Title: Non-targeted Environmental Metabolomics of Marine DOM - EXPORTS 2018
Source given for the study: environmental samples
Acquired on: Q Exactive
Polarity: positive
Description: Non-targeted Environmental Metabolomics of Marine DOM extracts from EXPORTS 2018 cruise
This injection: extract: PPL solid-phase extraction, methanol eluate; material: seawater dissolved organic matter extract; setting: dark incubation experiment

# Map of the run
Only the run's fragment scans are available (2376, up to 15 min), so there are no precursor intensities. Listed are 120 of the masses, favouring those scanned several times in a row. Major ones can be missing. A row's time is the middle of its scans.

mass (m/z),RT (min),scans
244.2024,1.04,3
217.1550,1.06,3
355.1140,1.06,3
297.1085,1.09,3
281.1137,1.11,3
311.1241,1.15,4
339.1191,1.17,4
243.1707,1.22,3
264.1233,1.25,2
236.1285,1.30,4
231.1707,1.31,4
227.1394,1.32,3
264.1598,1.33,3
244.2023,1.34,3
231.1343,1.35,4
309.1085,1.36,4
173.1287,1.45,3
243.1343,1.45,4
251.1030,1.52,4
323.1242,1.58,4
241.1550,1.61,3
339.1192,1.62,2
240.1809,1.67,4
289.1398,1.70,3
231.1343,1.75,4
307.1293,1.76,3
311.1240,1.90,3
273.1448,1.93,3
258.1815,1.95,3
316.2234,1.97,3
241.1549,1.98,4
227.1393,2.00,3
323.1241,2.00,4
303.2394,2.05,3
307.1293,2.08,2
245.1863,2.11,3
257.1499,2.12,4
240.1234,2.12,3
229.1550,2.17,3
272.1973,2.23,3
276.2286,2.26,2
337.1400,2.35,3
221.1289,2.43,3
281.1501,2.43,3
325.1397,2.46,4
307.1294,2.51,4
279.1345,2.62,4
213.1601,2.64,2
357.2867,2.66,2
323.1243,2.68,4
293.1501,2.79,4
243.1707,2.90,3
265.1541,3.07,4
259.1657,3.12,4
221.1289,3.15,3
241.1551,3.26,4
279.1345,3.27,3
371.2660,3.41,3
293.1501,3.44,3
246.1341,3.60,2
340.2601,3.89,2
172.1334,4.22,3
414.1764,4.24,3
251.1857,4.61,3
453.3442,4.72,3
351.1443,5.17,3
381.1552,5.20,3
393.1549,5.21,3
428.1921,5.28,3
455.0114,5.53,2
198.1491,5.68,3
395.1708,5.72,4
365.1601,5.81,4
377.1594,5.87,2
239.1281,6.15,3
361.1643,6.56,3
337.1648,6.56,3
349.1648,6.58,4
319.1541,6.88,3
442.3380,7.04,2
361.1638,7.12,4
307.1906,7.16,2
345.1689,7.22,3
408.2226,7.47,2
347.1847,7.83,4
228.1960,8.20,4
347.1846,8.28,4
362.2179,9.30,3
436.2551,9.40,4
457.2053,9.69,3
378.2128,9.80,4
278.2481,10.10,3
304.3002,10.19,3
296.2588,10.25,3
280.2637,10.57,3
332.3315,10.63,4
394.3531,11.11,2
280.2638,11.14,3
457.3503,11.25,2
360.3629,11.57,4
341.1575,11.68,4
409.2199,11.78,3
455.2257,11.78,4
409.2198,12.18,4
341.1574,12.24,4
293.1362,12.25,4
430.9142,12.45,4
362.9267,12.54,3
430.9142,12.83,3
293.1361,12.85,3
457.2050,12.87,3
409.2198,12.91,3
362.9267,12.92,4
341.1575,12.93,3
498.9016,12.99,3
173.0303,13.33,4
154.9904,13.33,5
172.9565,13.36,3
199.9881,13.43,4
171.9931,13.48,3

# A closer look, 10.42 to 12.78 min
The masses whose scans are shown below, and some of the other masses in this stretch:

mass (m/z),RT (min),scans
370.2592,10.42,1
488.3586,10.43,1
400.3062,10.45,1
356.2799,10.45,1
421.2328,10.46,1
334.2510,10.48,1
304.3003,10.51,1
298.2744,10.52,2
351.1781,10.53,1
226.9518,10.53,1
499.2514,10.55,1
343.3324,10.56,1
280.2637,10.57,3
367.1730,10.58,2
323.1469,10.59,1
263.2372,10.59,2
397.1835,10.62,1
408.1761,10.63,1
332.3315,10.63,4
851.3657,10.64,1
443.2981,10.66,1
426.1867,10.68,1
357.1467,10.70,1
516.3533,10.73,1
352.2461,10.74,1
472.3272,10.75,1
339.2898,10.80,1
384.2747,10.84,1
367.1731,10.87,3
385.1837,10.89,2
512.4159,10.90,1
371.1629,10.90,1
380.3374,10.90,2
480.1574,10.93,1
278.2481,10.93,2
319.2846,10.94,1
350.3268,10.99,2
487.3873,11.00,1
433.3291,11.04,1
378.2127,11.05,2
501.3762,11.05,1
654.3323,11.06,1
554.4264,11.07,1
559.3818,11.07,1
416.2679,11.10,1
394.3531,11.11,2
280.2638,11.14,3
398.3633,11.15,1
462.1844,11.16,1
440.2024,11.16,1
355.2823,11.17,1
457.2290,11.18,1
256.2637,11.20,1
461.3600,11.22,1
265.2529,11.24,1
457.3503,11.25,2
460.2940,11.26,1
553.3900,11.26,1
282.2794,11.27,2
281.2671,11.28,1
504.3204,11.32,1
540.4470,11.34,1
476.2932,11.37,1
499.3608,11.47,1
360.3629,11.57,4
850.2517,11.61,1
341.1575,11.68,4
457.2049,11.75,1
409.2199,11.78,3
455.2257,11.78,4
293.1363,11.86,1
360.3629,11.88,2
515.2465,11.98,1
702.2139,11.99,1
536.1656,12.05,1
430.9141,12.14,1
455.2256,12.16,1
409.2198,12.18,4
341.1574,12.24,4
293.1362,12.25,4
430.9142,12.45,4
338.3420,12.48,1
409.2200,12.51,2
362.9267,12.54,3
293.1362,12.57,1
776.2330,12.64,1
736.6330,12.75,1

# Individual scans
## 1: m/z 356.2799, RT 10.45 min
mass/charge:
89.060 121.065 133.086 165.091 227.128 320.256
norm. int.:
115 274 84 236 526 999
Composition C20H38NO4+; not identified further.
Annotated peaks:
  121.065 C8H9O+
  165.091 C10H13O2+
  227.128 C12H19O4+

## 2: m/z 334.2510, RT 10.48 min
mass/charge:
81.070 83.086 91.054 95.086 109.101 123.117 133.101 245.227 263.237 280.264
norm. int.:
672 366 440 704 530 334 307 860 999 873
Fragments with one fitting formula: 133.101 C10H13+, 123.117 C9H15+, 109.101 C8H13+, 95.086 C7H11+, 91.054 C7H7+, 83.086 C6H11+, 81.070 C6H9+. Commonly read as 91.054 (benzyl or tropylium), though other structures fit.

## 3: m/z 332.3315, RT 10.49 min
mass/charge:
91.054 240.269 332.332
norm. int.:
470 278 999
[M]+ of C23H42N: Benzyl-dimethyl-tetradecylammonium, CCCCCCCCCCCCCC[N+](C)(C)Cc1ccccc1, or an isomer much like it. Likely class: Benzene and substituted derivatives.
Annotated peaks:
  91.054 C7H7+
  240.269 C16H34N+ (C7H8 lost)
  332.332 precursor

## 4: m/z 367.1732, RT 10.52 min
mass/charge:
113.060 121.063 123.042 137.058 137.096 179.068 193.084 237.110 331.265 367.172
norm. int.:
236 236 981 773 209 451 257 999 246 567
Ion formula probably C17H28NaO7+.
Annotated peaks:
  113.060 C6H9O2+
  121.063 C6H10NaO+
  123.042 C5H8NaO2+
  137.058 C6H10NaO2+
  137.096 C9H13O+
  179.068 C8H12NaO3+
  193.084 C9H14NaO3+
  237.110 C11H18NaO4+
  367.172 precursor

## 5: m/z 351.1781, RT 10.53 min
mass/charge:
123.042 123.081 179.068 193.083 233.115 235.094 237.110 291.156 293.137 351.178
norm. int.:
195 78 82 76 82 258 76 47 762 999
C17H28NaO6+; most likely C17H28O6 as [M+Na]+. No structure assigned.
Annotated peaks:
  123.042 C5H8NaO2+
  179.068 C8H12NaO3+
  193.083 C9H14NaO3+
  233.115 C12H18NaO3+
  235.094 C11H16NaO4+
  237.110 C11H18NaO4+
  291.156 C15H24NaO4+ (C2H4O2 lost)
  293.137 C14H22NaO5+ (C3H6O lost)
  351.178 precursor

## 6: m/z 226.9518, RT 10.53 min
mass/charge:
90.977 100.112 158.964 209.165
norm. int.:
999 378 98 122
Reads as salt cluster ion. A better scan would help confirm this.

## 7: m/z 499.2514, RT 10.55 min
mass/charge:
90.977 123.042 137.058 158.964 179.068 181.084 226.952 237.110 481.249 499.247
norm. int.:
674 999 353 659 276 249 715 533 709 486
Ion formula probably C23H40NaO10+.
Annotated peaks:
  123.042 C5H8NaO2+
  137.058 C6H10NaO2+
  179.068 C8H12NaO3+
  181.084 C8H14NaO3+
  237.110 C11H18NaO4+
  499.247 precursor

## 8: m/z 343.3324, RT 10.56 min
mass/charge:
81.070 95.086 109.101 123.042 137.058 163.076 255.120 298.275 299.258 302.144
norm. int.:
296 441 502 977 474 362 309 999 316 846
Neutral losses: C2H7N to 298.275. Fragments with one fitting formula: 109.101 C8H13+, 95.086 C7H11+, 81.070 C6H9+.

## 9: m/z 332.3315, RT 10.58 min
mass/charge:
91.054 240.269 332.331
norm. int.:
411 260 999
[M]+ of C23H42N: Benzyl-dimethyl-tetradecylammonium, CCCCCCCCCCCCCC[N+](C)(C)Cc1ccccc1, or an isomer much like it. Likely class: Benzene and substituted derivatives.
Annotated peaks:
  91.054 C7H7+
  240.269 C16H34N+ (C7H8 lost)
  332.331 precursor

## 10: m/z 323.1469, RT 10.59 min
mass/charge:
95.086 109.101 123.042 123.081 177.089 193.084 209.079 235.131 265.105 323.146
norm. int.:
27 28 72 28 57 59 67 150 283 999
C15H24NaO6+; most likely C15H24O6 as [M+Na]+. No structure assigned.
Annotated peaks:
  95.086 C7H11+
  109.101 C8H13+
  123.042 C5H8NaO2+
  177.089 C9H14NaO2+
  193.084 C9H14NaO3+
  209.079 C9H14NaO4+
  235.131 C12H20NaO3+ (C3H4O3 lost)
  265.105 C12H18NaO5+ (C3H6O lost)
  323.146 precursor

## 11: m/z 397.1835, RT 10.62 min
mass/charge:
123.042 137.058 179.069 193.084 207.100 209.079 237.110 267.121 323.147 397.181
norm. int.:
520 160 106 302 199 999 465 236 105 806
Formula candidates: C18H30NaO8+, score 0.31.

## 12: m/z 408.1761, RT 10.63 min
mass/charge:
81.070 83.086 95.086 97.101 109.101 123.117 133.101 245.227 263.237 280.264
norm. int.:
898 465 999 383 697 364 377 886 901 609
Formula candidates: C22H31ClNO2S+, score 0.24. Fragments with one fitting formula: 133.101 C10H13+, 123.117 C9H15+, 109.101 C8H13+, 97.101 C7H13+, 95.086 C7H11+, 83.086 C6H11+, 81.070 C6H9+.

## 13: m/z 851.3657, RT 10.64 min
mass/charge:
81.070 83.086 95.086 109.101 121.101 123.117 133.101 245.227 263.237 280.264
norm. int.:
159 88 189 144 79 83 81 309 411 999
Fragments with one fitting formula: 133.101 C10H13+, 123.117 C9H15+, 121.101 C9H13+, 109.101 C8H13+, 95.086 C7H11+, 83.086 C6H11+, 81.070 C6H9+.

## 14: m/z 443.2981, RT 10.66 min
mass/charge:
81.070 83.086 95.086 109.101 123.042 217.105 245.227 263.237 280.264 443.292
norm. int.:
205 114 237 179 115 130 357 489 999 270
Composition C22H44NaO7+; not identified further. Another ion of the same compound would help confirm this. Some main peaks are unassigned, so the spectrum may be mixed.

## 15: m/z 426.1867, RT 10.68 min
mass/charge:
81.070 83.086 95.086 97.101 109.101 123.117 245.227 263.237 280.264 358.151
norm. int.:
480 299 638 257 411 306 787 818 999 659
Fragments with one fitting formula: 123.117 C9H15+, 109.101 C8H13+, 97.101 C7H13+, 95.086 C7H11+, 83.086 C6H11+, 81.070 C6H9+.

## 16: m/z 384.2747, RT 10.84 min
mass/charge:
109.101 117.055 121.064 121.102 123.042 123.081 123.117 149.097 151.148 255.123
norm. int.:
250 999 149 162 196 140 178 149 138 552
Ion formula probably C21H38NO5+.
Annotated peaks:
  109.101 C8H13+
  117.055 C5H9O3+
  121.064 C8H9O+
  121.102 C9H13+
  123.117 C9H15+
  149.097 C10H13O+
  151.148 C11H19+
  255.123 C13H19O5+

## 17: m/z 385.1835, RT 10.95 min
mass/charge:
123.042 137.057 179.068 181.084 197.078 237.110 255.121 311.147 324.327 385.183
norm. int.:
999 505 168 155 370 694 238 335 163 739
Ion formula probably C17H30NaO8+.
Annotated peaks:
  123.042 C5H8NaO2+
  137.057 C6H10NaO2+
  179.068 C8H12NaO3+
  181.084 C8H14NaO3+
  197.078 C8H14NaO4+
  237.110 C11H18NaO4+
  255.121 C11H20NaO5+
  311.147 C14H24NaO6+ (C3H6O2 lost)
  385.183 precursor

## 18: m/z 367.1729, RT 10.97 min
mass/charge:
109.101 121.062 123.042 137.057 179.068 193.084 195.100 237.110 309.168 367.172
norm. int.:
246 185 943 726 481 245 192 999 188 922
Ion formula probably C17H28NaO7+.
Annotated peaks:
  109.101 C8H13+
  121.062 C6H10NaO+
  123.042 C5H8NaO2+
  137.057 C6H10NaO2+
  179.068 C8H12NaO3+
  193.084 C9H14NaO3+
  195.100 C9H16NaO3+
  237.110 C11H18NaO4+
  309.168 C15H26NaO5+ (C2H2O2 lost)
  367.172 precursor

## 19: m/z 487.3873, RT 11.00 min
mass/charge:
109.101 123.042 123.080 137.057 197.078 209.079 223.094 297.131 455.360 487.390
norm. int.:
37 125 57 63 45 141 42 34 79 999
Fragments with one fitting formula: 109.101 C8H13+.

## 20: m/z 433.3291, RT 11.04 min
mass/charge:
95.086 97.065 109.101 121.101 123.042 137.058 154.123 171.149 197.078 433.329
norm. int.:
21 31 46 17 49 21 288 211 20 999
Composition C25H46NaO4+; not identified further. Another ion of the same compound would help confirm this.

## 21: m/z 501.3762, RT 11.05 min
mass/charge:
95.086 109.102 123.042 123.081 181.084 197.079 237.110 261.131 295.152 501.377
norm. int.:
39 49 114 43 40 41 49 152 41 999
Ion formula probably C26H54NaO7+. Another ion of the same compound would help confirm this.
Annotated peaks:
  95.086 C7H11+
  109.102 C8H13+
  261.131 C10H22NaO6+
  501.377 precursor

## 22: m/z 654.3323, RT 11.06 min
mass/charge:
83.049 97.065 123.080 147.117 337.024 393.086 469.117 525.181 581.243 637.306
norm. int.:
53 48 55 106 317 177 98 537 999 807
[M+NH4]+ of C33H50O8P2; best candidate, uncertain: CC(C)(C)c1ccc(OP2(=O)OCC3(CO2)COP(=O)(Oc2ccc(C(C)(C)C)cc2C(C)(C)C)OC3)c(C(C)(C)C)c1.
Chance of each structure for C33H50O8P2 [M+NH4]+:
  CC(C)(C)c1ccc(OP2(=O)OCC3(CO2)COP(=O)(Oc2ccc(C(C)(C)C)cc2C(C)(C)C)OC3)c(C(C)(C)C)c1, p=0.65
  something else, p=0.35
Annotated peaks:
  83.049 C5H7O+
  97.065 C6H9O+
  147.117 C11H15+
  337.024 C11H15O8P2+
  393.086 C15H23O8P2+
  469.117 C21H27O8P2+
  525.181 C25H35O8P2+
  581.243 C29H43O8P2+ (C4H11N lost)
  637.306 C33H51O8P2+ (NH3 lost)

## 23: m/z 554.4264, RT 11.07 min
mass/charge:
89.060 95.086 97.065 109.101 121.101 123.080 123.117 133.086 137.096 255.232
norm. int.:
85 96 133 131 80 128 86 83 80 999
Tentatively CCCCCCCCCCCCCC(=O)OCCOCCOCCOCCOCCOCCOCCO or a related isomer (C28H56O9, [M+NH4]+).
Annotated peaks:
  89.060 C4H9O2+
  95.086 C7H11+
  97.065 C6H9O+
  109.101 C8H13+
  121.101 C9H13+
  123.117 C9H15+
  133.086 C6H13O3+
  137.096 C9H13O+
  255.232 C16H31O2+

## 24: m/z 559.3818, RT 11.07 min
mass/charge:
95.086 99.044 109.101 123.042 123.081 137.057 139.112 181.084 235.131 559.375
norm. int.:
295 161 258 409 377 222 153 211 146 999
Appears at about the same time as scan 23, and the two masses fit one molecule, C28H56O9, as [M+NH4]+ there and [M+Na]+ here. Tentatively CCCCCCCCCCCCCC(=O)OCCOCCOCCOCCOCCOCCOCCO or a related isomer (C28H56O9, [M+Na]+). Another ion of the same compound would help confirm this.
Annotated peaks:
  95.086 C7H11+
  99.044 C5H7O2+
  109.101 C8H13+
  123.042 C5H8NaO2+
  137.057 C6H10NaO2+
  139.112 C9H15O+
  181.084 C8H14NaO3+

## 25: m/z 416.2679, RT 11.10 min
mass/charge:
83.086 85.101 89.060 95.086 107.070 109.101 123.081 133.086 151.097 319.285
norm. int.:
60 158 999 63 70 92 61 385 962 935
Likely 2-[2-(2-dodecoxyethoxy)ethoxy]ethyl hydrogen sulfate, CCCCCCCCCCCCOCCOCCOCCOS(=O)(=O)O or a close isomer (C18H38O7S, [M+NH4]+).
Annotated peaks:
  83.086 C6H11+
  85.101 C6H13+
  89.060 C4H9O2+
  95.086 C7H11+
  107.070 C4H11O3+
  109.101 C8H13+
  133.086 C6H13O3+
  151.097 C6H15O4+
  319.285 C18H39O4+ (H3NO3S lost)

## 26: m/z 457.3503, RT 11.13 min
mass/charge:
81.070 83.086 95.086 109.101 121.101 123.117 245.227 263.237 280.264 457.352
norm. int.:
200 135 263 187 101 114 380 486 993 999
Ion formula probably C24H50NaO6+. Another ion of the same compound would help confirm this.

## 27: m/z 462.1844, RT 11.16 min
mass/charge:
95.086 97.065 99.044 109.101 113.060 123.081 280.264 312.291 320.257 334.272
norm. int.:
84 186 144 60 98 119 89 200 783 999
Fragments with one fitting formula: 113.060 C6H9O2+, 109.101 C8H13+, 99.044 C5H7O2+, 97.065 C6H9O+, 95.086 C7H11+.

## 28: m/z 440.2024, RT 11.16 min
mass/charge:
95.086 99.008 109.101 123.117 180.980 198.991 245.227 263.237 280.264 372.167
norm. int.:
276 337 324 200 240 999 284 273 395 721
Fragments with one fitting formula: 123.117 C9H15+, 109.101 C8H13+, 99.008 C4H3O3+, 95.086 C7H11+.

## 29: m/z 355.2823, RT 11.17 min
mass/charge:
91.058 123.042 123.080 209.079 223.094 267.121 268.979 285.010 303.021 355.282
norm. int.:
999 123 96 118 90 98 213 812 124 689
Composition C19H40NaO4+; not identified further. Another ion of the same compound would help confirm this. Some main peaks are unassigned, so the spectrum may be mixed.

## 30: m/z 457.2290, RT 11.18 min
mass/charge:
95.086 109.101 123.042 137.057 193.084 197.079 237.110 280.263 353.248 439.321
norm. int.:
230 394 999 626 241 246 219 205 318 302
Fragments with one fitting formula: 109.101 C8H13+, 95.086 C7H11+.

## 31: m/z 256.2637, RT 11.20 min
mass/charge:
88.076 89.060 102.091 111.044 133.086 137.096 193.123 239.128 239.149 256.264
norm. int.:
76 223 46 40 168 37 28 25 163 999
Ion formula probably C16H34NO+. The call may need more than this one scan.

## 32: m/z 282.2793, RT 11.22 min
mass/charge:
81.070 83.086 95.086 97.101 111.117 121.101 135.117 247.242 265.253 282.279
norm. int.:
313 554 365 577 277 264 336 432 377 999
A weak lead: FA 18:1 amide, C18H35NO, [M+H]+.
Annotated peaks:
  81.070 C6H9+
  83.086 C6H11+
  95.086 C7H11+
  97.101 C7H13+
  111.117 C8H15+
  121.101 C9H13+
  135.117 C10H15+
  247.242 C18H31+ (H2O + NH3 lost)
  265.253 C18H33O+ (NH3 lost)
  282.279 precursor

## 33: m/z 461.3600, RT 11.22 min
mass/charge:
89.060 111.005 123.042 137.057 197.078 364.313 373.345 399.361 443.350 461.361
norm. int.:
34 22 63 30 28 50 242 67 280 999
Ion formula probably C27H50NaO4+.
Annotated peaks:
  111.005 C3H4NaO3+
  123.042 C5H8NaO2+
  137.057 C6H10NaO2+
  197.078 C8H14NaO4+
  373.345 C24H46NaO+ (C3H4O3 lost)
  399.361 C26H48NaO+ (CH2O3 lost)
  443.350 C27H48NaO3+ (H2O lost)
  461.361 precursor

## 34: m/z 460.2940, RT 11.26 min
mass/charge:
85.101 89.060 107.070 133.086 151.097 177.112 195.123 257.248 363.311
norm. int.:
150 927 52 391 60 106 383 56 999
Likely CCCCCCCCCCCCOCCOCCOCCOCCOS(=O)(=O)O or a close isomer (C20H42O8S, [M+NH4]+). Likely class: Organic sulfuric acids and derivatives.
Annotated peaks:
  85.101 C6H13+
  89.060 C4H9O2+
  107.070 C4H11O3+
  133.086 C6H13O3+
  151.097 C6H15O4+
  177.112 C8H17O4+
  195.123 C8H19O5+
  257.248 C16H33O2+
  363.311 C20H43O5+ (H3NO3S lost)

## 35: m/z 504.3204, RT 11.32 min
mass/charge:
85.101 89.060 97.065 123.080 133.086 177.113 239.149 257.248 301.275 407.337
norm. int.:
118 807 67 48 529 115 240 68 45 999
Likely C12-alkyl-5-ethoxy-sulfate, CCCCCCCCCCCCOCCOCCOCCOCCOCCOS(=O)(=O)O or a close isomer (C22H46O9S, [M+NH4]+).
Annotated peaks:
  85.101 C6H13+
  89.060 C4H9O2+
  97.065 C6H9O+
  133.086 C6H13O3+
  177.113 C8H17O4+
  239.149 C10H23O6+
  257.248 C16H33O2+
  407.337 C22H47O6+ (H3NO3S lost)

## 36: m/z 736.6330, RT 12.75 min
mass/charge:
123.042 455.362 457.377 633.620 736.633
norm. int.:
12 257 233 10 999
Formula candidates: C40H87N3O6P+, score 0.09.

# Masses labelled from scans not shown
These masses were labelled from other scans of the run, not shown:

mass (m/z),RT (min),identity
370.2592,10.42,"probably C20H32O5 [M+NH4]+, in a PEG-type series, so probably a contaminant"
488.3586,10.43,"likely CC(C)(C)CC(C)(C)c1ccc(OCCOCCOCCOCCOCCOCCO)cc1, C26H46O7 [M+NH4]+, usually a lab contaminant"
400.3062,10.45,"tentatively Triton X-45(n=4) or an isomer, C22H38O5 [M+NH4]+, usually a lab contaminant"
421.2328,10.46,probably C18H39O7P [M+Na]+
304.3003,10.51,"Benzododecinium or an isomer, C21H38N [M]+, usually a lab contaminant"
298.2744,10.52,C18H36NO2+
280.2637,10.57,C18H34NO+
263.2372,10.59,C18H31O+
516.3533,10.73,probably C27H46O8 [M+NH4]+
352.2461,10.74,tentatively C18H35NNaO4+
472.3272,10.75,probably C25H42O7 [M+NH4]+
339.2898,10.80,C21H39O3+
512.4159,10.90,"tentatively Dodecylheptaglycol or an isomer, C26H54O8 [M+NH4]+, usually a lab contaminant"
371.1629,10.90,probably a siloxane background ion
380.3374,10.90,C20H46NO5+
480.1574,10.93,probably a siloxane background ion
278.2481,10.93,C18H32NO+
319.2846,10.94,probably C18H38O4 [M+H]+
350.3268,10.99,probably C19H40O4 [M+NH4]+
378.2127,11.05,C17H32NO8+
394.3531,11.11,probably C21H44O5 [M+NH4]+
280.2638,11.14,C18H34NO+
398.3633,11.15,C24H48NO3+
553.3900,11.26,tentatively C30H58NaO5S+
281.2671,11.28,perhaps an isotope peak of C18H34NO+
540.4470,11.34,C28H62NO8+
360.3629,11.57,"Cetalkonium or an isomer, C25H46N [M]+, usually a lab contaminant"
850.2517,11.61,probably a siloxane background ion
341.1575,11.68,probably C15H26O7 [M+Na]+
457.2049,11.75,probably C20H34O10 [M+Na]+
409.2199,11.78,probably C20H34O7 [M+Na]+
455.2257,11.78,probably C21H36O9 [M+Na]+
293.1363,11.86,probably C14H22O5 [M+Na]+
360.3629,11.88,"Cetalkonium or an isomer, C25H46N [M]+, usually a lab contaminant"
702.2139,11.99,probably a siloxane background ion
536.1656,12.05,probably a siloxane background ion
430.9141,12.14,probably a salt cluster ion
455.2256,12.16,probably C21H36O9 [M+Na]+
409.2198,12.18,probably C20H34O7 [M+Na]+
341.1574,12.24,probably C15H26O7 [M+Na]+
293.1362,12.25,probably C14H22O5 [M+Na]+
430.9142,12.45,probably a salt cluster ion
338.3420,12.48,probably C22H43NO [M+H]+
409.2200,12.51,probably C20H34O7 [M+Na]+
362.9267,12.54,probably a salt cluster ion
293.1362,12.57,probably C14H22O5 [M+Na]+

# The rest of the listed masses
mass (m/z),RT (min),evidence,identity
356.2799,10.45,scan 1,C20H38NO4+
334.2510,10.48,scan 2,unknown
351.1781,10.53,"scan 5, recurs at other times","probably C17H28O6 [M+Na]+ (perhaps background, or a peak's tail)"
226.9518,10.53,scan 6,probably a salt cluster ion
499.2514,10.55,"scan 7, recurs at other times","tentatively C23H40NaO10+ (perhaps background, or a peak's tail)"
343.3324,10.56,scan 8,unknown
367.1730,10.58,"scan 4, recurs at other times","tentatively C17H28NaO7+ (perhaps background, or a peak's tail)"
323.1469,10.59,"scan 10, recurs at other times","probably C15H24O6 [M+Na]+ (perhaps background, or a peak's tail)"
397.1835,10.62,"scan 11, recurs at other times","unknown (perhaps background, or a peak's tail)"
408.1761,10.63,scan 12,unknown
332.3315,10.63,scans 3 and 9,"Benzyl-dimethyl-tetradecylammonium or an isomer, C23H42N [M]+, usually a lab contaminant"
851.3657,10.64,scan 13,unknown
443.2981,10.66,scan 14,probably C22H44NaO7+ (the spectrum may be mixed)
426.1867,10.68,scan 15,unknown
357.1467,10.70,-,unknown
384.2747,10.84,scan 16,tentatively C21H38NO5+
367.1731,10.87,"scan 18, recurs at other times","tentatively C17H28NaO7+ (perhaps background, or a peak's tail)"
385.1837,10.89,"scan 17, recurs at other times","tentatively C17H30NaO8+ (perhaps background, or a peak's tail)"
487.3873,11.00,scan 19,unknown
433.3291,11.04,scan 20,probably C25H46NaO4+
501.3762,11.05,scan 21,tentatively C26H54NaO7+
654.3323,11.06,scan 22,"tentatively CC(C)(C)c1ccc(OP2(=O)OCC3(CO2)COP(=O)(Oc2ccc(C(C)(C)C)cc2C(C)(C)C)OC3)c(C(C)(C)C)c1, C33H50O8P2 [M+NH4]+, usually a lab contaminant"
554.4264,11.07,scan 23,"tentatively CCCCCCCCCCCCCC(=O)OCCOCCOCCOCCOCCOCCOCCO or an isomer, C28H56O9 [M+NH4]+, usually a lab contaminant"
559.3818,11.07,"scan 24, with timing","probably [M+Na]+ of the molecule that gives 554.4264 (tentatively CCCCCCCCCCCCCC(=O)OCCOCCOCCOCCOCCOCCOCCO or an isomer), usually a lab contaminant"
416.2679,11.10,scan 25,"likely 2-[2-(2-dodecoxyethoxy)ethoxy]ethyl hydrogen sulfate or an isomer, C18H38O7S [M+NH4]+, usually a lab contaminant"
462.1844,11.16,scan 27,unknown
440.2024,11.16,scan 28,unknown
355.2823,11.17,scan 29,probably C19H40NaO4+ (the spectrum may be mixed)
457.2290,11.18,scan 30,unknown
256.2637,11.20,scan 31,tentatively C16H34NO+
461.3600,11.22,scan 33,tentatively C27H50NaO4+
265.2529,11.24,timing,"probably [M+H-NH3]+ of the molecule that gives 282.2794 (tentatively FA 18:1 amide), usually a lab contaminant"
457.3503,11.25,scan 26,tentatively C24H50NaO6+
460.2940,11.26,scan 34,"likely CCCCCCCCCCCCOCCOCCOCCOCCOS(=O)(=O)O or an isomer, C20H42O8S [M+NH4]+, usually a lab contaminant"
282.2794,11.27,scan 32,"tentatively FA 18:1 amide, C18H35NO [M+H]+, usually a lab contaminant"
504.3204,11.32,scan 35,"likely C12-alkyl-5-ethoxy-sulfate or an isomer, C22H46O9S [M+NH4]+, usually a lab contaminant"
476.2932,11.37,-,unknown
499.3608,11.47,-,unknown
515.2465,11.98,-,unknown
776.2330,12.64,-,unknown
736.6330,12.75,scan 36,unknown

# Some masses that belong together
- At 11.07 min, 2 masses probably come from one molecule, tentatively CCCCCCCCCCCCCC(=O)OCCOCCOCCOCCOCCOCCOCCO or an isomer (C28H56O9), usually a lab contaminant: 554.4264 [M+NH4]+ and 559.3818 [M+Na]+.
- At 11.27 min, 2 masses probably come from one molecule, tentatively FA 18:1 amide (C18H35NO), usually a lab contaminant: 282.2794 [M+H]+ and 265.2529 [M+H-NH3]+.